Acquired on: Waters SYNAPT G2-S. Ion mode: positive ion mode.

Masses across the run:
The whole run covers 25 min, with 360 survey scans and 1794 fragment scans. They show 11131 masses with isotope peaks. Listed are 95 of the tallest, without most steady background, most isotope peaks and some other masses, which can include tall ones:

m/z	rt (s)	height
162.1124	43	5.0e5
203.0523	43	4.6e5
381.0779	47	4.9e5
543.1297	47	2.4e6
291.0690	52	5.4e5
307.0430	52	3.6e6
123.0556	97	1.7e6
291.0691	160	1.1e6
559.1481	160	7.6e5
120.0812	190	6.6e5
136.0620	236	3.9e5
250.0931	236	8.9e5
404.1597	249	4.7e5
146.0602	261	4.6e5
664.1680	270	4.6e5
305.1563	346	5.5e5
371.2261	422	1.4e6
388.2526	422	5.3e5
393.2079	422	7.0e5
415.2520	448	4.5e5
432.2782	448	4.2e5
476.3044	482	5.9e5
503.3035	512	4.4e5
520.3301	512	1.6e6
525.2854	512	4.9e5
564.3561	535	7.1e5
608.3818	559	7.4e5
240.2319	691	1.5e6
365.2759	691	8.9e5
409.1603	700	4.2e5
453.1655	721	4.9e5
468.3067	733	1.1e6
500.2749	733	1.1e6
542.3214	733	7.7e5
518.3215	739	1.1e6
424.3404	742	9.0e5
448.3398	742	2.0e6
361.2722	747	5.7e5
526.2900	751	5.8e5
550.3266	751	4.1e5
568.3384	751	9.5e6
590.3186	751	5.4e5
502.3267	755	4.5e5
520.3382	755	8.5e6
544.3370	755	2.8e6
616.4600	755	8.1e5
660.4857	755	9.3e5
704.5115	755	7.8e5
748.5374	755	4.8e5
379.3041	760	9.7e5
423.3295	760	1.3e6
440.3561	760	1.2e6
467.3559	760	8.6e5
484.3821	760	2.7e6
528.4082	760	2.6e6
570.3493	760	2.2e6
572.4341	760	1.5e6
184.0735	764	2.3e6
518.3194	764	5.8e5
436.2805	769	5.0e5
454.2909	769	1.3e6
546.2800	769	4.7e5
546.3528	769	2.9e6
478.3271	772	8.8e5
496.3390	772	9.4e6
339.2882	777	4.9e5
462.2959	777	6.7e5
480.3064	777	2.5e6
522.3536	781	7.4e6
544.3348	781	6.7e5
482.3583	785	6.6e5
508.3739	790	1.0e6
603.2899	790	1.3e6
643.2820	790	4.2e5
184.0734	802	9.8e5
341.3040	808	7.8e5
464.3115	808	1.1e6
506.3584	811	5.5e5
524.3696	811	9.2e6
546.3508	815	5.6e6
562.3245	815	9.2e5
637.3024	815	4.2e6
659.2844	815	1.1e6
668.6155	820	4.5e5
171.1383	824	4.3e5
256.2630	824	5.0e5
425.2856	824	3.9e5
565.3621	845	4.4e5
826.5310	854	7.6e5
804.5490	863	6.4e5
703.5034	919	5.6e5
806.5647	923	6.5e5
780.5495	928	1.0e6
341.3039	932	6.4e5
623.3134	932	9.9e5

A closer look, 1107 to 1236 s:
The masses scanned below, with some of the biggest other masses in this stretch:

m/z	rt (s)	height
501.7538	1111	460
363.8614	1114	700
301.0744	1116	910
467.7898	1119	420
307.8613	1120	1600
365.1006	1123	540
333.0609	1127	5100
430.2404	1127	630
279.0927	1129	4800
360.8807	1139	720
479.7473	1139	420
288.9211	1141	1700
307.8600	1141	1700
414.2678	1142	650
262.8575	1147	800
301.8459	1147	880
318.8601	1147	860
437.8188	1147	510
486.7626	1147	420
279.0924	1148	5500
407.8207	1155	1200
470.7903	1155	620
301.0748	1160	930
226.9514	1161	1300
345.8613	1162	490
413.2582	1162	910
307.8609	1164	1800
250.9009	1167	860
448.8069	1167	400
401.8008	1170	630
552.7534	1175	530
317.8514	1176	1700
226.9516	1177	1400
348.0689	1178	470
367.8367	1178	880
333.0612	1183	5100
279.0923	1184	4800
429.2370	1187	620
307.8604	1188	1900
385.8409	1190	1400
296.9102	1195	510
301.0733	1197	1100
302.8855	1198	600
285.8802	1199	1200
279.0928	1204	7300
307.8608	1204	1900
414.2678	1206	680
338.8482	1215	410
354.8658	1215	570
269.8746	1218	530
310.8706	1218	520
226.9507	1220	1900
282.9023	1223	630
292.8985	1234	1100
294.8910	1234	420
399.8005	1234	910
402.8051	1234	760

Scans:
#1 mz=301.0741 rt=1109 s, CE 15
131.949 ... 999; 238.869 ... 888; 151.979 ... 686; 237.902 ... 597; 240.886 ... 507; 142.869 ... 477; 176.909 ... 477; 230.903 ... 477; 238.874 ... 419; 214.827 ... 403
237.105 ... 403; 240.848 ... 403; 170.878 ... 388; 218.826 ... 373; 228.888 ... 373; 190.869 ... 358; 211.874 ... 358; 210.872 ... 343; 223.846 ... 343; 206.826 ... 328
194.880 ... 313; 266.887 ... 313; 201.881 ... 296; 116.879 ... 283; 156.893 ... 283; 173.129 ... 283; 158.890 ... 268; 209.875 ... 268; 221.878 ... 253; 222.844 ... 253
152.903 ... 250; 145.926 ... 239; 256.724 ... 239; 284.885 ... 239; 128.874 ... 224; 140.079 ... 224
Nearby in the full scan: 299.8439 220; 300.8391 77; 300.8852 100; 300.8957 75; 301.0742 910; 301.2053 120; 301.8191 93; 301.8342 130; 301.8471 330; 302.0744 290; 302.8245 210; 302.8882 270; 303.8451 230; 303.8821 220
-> The ion is C18H15NaOP+. This ion alone may not settle the call. Some main peaks are unassigned, so the spectrum may be mixed. The spectrum may be mixed.

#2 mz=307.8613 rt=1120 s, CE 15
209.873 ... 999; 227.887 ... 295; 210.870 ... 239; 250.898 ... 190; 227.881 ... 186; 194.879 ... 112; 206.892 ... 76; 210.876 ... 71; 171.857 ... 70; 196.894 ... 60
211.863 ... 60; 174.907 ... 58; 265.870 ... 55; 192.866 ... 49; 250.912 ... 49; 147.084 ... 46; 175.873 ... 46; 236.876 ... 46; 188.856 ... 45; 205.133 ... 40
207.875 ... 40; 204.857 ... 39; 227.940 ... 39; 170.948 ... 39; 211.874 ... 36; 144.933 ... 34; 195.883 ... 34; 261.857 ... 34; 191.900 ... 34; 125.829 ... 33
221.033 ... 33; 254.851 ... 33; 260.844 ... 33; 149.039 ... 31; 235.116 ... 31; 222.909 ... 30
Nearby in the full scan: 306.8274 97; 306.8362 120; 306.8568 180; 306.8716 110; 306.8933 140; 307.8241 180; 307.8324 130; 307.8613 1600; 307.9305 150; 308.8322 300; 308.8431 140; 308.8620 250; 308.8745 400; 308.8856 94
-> Likely inorganic or metal-containing ion. This scan alone may not settle the call. Confidence 0.78.

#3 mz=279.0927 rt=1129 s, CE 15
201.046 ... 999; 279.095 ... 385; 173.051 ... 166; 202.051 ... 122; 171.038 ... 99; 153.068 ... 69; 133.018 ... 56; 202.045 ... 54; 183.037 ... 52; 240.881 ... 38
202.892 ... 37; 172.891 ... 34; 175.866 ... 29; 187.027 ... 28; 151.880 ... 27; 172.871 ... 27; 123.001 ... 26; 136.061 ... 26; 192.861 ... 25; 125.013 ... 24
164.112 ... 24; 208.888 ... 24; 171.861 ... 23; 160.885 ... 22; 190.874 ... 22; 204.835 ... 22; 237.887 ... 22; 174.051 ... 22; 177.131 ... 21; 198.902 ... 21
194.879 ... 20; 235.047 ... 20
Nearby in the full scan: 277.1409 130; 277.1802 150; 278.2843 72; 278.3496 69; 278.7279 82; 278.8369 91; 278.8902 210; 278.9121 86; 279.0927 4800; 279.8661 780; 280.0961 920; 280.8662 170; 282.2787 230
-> Tentatively Triphenylphosphine oxide, O=P(c1ccccc1)(c1ccccc1)c1ccccc1 (C18H15OP, [M+H]+). This scan alone may not settle the call. Confidence 0.70.
Ranked candidates for C18H15OP [M+H]+: Triphenylphosphine oxide, O=P(c1ccccc1)(c1ccccc1)c1ccccc1: 0.70; other: 0.30
Peak assignments: 279.095 C18H16OP+ (precursor); 201.046 C12H10OP+ (C6H6 lost)

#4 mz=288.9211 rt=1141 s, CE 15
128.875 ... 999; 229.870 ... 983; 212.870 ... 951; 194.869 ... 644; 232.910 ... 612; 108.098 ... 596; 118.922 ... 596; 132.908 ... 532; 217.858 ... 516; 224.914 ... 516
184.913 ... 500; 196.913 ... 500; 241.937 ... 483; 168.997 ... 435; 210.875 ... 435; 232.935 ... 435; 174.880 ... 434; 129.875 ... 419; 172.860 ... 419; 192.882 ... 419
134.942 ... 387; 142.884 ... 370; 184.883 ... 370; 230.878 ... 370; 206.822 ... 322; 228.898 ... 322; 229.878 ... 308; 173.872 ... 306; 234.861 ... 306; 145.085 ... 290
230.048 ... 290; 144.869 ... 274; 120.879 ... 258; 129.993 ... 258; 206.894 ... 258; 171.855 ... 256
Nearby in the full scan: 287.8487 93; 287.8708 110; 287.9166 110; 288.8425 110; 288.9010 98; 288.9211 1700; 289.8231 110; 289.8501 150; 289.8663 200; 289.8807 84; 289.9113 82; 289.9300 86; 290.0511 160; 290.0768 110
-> Mass differences fit C6H6 to 210.875.

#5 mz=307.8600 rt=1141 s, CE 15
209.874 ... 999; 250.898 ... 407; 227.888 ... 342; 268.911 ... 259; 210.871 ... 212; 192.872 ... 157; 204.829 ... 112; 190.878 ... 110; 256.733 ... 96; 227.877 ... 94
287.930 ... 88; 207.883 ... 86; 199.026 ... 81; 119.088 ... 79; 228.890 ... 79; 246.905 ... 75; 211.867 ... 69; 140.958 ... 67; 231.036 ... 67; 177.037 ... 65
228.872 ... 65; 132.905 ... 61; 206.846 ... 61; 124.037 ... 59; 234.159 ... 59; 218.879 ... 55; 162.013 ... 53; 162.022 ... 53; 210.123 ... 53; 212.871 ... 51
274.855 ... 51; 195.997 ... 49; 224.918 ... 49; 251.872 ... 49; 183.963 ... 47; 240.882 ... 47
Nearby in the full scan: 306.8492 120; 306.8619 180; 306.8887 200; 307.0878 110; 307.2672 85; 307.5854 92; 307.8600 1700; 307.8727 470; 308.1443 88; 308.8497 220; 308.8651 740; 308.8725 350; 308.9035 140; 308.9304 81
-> Likely inorganic or metal-containing ion. This scan alone may not settle the call. Confidence 0.78.

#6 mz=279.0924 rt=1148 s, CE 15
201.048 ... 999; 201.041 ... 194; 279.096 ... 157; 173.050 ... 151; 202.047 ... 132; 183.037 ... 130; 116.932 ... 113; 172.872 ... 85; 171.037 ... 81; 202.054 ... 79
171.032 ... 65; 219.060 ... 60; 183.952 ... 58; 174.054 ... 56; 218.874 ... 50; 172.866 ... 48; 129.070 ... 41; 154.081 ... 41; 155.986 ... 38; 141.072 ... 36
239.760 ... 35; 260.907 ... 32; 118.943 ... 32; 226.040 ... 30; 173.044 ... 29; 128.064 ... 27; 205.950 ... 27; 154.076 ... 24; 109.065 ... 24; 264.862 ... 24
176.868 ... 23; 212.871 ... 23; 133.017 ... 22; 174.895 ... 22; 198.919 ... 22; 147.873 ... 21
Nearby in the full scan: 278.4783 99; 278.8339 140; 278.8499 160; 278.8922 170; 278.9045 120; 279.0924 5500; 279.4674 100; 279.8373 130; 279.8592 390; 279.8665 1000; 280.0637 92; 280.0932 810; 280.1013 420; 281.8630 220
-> The ion is C18H16OP+. This scan alone may not settle the call.

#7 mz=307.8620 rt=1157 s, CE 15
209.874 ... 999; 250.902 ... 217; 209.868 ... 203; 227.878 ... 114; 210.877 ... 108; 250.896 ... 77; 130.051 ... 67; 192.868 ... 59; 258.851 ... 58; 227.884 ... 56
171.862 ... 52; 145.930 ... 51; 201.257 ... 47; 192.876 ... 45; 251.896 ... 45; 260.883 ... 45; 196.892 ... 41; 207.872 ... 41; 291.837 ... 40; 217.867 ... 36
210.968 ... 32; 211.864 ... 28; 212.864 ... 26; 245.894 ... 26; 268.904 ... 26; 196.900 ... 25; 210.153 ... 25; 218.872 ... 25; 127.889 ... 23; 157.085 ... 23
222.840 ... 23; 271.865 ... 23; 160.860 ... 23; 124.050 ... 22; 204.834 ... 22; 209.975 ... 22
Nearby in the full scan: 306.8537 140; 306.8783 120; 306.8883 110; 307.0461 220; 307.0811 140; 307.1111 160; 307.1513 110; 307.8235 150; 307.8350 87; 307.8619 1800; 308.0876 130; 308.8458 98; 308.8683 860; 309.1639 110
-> Likely inorganic or metal-containing ion. This scan alone may not settle the call. Confidence 0.77.

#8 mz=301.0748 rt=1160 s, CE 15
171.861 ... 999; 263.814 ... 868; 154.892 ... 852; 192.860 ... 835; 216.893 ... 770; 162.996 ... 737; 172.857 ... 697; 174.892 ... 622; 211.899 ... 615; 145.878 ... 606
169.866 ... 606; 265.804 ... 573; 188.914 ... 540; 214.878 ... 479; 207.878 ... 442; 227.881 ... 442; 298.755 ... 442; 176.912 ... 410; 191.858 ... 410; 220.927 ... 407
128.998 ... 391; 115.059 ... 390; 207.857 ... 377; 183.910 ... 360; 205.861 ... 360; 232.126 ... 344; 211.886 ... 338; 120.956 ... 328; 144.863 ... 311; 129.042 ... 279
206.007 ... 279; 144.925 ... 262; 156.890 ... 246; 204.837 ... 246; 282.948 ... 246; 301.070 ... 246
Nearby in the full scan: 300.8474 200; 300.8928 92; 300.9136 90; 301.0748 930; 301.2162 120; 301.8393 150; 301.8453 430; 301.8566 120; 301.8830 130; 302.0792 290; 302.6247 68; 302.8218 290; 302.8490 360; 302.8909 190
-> Ion formula probably C18H15NaOP+. This ion alone may not settle the call. Some main peaks are unassigned, so the spectrum may be mixed. The spectrum may be mixed.

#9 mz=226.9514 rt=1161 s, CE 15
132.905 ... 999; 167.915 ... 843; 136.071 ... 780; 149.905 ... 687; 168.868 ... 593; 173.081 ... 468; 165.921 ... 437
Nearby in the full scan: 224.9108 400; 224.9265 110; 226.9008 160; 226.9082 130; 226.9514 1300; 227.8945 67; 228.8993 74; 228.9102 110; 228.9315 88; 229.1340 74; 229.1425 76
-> Likely salt cluster ion. This scan alone may not settle the call. Confidence 0.78.

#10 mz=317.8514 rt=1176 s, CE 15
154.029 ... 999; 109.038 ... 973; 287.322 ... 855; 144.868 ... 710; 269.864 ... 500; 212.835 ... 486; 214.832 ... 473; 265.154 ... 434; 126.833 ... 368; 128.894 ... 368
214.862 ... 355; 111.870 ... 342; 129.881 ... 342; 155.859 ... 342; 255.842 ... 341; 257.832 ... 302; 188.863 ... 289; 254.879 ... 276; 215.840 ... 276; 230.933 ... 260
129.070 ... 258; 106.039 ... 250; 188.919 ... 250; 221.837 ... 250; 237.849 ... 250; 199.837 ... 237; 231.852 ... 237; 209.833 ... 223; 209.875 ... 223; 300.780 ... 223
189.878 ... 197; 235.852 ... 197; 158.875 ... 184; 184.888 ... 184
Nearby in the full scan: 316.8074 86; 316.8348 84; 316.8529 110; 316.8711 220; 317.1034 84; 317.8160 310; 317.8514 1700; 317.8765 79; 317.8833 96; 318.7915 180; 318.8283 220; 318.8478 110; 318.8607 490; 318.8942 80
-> Mass differences fit C2H4O2 to 257.832, C3H2O3 to 231.852. Fragments with one fitting formula: 106.039 C5H4N3+.

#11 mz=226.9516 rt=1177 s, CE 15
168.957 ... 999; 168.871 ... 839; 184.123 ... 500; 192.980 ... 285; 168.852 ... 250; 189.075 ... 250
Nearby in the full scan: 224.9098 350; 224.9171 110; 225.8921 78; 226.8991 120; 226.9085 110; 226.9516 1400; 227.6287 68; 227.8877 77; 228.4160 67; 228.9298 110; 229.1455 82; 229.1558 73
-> Likely salt cluster ion. This scan alone may not settle the call. Confidence 0.77.

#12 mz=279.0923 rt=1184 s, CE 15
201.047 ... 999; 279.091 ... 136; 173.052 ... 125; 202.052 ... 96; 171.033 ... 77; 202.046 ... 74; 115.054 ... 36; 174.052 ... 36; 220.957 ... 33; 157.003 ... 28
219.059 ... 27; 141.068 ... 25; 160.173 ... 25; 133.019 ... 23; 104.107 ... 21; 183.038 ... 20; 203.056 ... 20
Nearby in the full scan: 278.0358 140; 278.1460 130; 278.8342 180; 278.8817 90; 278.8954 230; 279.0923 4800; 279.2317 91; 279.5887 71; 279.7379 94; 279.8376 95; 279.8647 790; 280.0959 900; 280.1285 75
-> Tentatively Triphenylphosphine oxide, O=P(c1ccccc1)(c1ccccc1)c1ccccc1 (C18H15OP, [M+H]+). This scan alone may not settle the call. Confidence 0.54.
Ranked candidates for C18H15OP [M+H]+: Triphenylphosphine oxide, O=P(c1ccccc1)(c1ccccc1)c1ccccc1: 0.54; other: 0.46
Peak assignments: 279.091 C18H16OP+ (precursor); 201.047 C12H10OP+ (C6H6 lost)

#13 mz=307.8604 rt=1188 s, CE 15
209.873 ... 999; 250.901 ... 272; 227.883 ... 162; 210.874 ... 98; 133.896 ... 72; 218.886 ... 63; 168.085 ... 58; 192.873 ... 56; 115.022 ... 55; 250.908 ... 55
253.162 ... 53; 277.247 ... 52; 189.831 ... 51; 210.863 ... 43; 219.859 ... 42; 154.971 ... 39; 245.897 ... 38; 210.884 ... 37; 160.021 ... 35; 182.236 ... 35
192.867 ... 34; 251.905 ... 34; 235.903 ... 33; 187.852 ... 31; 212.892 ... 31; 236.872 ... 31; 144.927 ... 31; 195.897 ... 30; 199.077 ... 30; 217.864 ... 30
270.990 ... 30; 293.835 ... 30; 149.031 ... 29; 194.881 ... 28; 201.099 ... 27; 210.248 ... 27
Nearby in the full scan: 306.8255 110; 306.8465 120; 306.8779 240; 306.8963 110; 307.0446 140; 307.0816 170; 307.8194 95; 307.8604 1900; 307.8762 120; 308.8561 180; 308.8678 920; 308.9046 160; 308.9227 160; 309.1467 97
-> Likely inorganic or metal-containing ion. This scan alone may not settle the call. Confidence 0.78.

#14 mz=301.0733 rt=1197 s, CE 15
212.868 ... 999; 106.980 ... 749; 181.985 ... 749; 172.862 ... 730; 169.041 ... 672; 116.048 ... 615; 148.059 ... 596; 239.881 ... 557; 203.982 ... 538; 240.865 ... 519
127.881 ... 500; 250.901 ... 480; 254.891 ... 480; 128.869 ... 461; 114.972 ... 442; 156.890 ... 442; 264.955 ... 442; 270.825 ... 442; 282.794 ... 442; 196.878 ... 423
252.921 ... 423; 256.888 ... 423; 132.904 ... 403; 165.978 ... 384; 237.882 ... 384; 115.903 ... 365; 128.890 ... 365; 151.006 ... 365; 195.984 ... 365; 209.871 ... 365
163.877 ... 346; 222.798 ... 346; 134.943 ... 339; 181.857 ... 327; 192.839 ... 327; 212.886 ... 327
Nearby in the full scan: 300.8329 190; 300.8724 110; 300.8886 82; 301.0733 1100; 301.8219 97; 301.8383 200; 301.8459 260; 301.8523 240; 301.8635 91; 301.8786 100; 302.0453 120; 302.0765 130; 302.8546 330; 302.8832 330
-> Ion formula probably C18H15NaOP+. This ion alone may not settle the call. Some main peaks are unassigned, so the spectrum may be mixed. The spectrum may be mixed.

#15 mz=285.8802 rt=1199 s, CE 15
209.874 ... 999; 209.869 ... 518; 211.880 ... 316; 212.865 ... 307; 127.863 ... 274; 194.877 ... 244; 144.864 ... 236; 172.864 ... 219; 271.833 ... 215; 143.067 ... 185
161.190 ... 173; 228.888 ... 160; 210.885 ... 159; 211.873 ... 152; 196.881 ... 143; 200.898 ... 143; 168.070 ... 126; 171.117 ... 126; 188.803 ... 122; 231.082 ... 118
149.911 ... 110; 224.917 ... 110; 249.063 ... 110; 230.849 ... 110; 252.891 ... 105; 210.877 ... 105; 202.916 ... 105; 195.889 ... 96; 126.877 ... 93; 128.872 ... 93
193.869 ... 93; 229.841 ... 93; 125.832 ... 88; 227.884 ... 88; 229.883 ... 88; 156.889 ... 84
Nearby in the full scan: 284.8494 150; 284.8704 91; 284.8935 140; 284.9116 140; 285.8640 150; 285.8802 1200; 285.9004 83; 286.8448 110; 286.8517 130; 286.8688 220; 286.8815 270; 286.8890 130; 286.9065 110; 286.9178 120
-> Mass differences fit C2H2O3 to 211.880.

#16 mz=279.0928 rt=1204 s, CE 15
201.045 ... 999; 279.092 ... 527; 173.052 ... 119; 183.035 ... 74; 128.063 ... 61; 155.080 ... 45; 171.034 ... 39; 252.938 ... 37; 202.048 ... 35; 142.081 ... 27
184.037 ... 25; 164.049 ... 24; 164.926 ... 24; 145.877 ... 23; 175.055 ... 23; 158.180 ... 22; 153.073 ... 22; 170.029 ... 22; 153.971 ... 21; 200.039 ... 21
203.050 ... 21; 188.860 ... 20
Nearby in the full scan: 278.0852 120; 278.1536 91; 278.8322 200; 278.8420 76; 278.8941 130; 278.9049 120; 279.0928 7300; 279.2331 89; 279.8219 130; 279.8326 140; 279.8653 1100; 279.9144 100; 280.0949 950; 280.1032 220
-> The ion is C18H16OP+. This scan alone may not settle the call.

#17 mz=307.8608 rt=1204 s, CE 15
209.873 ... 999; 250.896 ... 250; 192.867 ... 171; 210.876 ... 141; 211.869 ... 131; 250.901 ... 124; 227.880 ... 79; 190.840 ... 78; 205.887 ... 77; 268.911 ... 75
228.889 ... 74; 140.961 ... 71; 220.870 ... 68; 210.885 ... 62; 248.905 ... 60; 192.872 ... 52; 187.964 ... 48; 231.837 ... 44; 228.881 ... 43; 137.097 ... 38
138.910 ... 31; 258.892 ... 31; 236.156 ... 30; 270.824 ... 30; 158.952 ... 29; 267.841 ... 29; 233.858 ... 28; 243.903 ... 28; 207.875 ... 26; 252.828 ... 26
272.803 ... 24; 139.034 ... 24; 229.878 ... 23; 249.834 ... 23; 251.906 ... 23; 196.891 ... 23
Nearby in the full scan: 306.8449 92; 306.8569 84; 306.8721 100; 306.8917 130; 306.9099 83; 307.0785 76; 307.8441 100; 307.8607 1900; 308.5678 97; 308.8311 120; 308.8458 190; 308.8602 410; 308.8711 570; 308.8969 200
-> Likely inorganic or metal-containing ion. Confidence 0.80.

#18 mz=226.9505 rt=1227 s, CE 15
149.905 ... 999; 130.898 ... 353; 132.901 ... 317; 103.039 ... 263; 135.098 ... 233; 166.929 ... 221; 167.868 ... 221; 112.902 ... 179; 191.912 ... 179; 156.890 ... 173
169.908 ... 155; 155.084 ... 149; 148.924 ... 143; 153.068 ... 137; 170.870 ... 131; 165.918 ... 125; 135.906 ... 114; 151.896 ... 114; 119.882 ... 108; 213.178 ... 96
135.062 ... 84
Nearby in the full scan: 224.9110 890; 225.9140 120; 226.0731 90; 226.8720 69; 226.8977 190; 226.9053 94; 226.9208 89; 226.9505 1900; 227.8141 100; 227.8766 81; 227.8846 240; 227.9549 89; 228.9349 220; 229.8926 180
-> Mass differences fit C2H4O2 to 166.929.

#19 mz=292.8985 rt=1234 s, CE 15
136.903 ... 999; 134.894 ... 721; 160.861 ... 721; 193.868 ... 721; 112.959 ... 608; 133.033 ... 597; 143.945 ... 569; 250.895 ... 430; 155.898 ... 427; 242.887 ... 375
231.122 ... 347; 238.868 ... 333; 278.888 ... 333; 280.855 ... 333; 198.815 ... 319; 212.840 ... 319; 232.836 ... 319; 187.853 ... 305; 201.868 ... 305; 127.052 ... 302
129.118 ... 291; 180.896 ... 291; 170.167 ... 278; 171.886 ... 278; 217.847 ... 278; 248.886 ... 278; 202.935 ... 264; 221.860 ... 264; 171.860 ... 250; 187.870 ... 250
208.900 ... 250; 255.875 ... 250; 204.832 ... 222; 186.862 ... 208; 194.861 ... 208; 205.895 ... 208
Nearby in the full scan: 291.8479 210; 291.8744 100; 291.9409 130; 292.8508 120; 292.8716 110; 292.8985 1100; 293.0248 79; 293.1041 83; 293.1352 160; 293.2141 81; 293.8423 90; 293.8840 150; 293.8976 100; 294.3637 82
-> Mass differences fit 3 H2O to 238.868. The spectrum may be mixed.

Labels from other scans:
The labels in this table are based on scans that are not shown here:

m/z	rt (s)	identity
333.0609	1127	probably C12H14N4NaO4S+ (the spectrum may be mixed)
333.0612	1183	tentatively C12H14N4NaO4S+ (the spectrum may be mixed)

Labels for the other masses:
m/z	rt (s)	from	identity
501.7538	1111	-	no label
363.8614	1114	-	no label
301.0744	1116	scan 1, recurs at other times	probably C18H15NaOP+ (the spectrum may be mixed) (perhaps background, or a peak's tail)
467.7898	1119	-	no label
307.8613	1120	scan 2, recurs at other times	probably an inorganic or metal-containing ion (perhaps background, or a peak's tail)
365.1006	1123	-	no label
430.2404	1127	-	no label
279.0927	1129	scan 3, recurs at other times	tentatively Triphenylphosphine oxide, C18H15OP [M+H]+, usually a lab contaminant (perhaps background, or a peak's tail)
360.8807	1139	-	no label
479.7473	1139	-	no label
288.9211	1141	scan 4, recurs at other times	no label (perhaps background, or a peak's tail)
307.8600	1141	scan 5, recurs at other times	probably an inorganic or metal-containing ion (perhaps background, or a peak's tail)
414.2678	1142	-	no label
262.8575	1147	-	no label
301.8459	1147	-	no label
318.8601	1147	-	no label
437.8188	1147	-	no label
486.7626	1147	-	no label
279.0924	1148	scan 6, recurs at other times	probably C18H16OP+ (perhaps background, or a peak's tail)
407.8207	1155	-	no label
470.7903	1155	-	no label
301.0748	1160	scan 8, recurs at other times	tentatively C18H15NaOP+ (the spectrum may be mixed) (perhaps background, or a peak's tail)
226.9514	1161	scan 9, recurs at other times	probably a salt cluster ion (perhaps background, or a peak's tail)
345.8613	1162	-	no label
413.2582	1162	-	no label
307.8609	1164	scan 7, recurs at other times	probably an inorganic or metal-containing ion (perhaps background, or a peak's tail)
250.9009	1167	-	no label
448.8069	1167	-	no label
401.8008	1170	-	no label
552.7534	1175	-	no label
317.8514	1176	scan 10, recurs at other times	no label (perhaps background, or a peak's tail)
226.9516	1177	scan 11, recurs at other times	probably a salt cluster ion (perhaps background, or a peak's tail)
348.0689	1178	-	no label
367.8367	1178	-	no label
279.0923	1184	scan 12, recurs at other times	tentatively Triphenylphosphine oxide, C18H15OP [M+H]+, usually a lab contaminant (perhaps background, or a peak's tail)
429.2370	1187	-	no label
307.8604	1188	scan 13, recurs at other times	probably an inorganic or metal-containing ion (perhaps background, or a peak's tail)
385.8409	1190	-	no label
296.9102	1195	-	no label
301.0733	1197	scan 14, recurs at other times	tentatively C18H15NaOP+ (the spectrum may be mixed) (perhaps background, or a peak's tail)
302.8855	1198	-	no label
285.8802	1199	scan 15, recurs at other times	no label (perhaps background, or a peak's tail)
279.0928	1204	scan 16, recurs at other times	probably C18H16OP+ (perhaps background, or a peak's tail)
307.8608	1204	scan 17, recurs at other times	probably an inorganic or metal-containing ion (perhaps background, or a peak's tail)
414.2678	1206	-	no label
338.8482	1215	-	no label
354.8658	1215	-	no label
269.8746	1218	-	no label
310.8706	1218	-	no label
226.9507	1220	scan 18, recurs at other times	no label (perhaps background, or a peak's tail)
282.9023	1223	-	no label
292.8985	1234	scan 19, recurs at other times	no label (perhaps background, or a peak's tail)
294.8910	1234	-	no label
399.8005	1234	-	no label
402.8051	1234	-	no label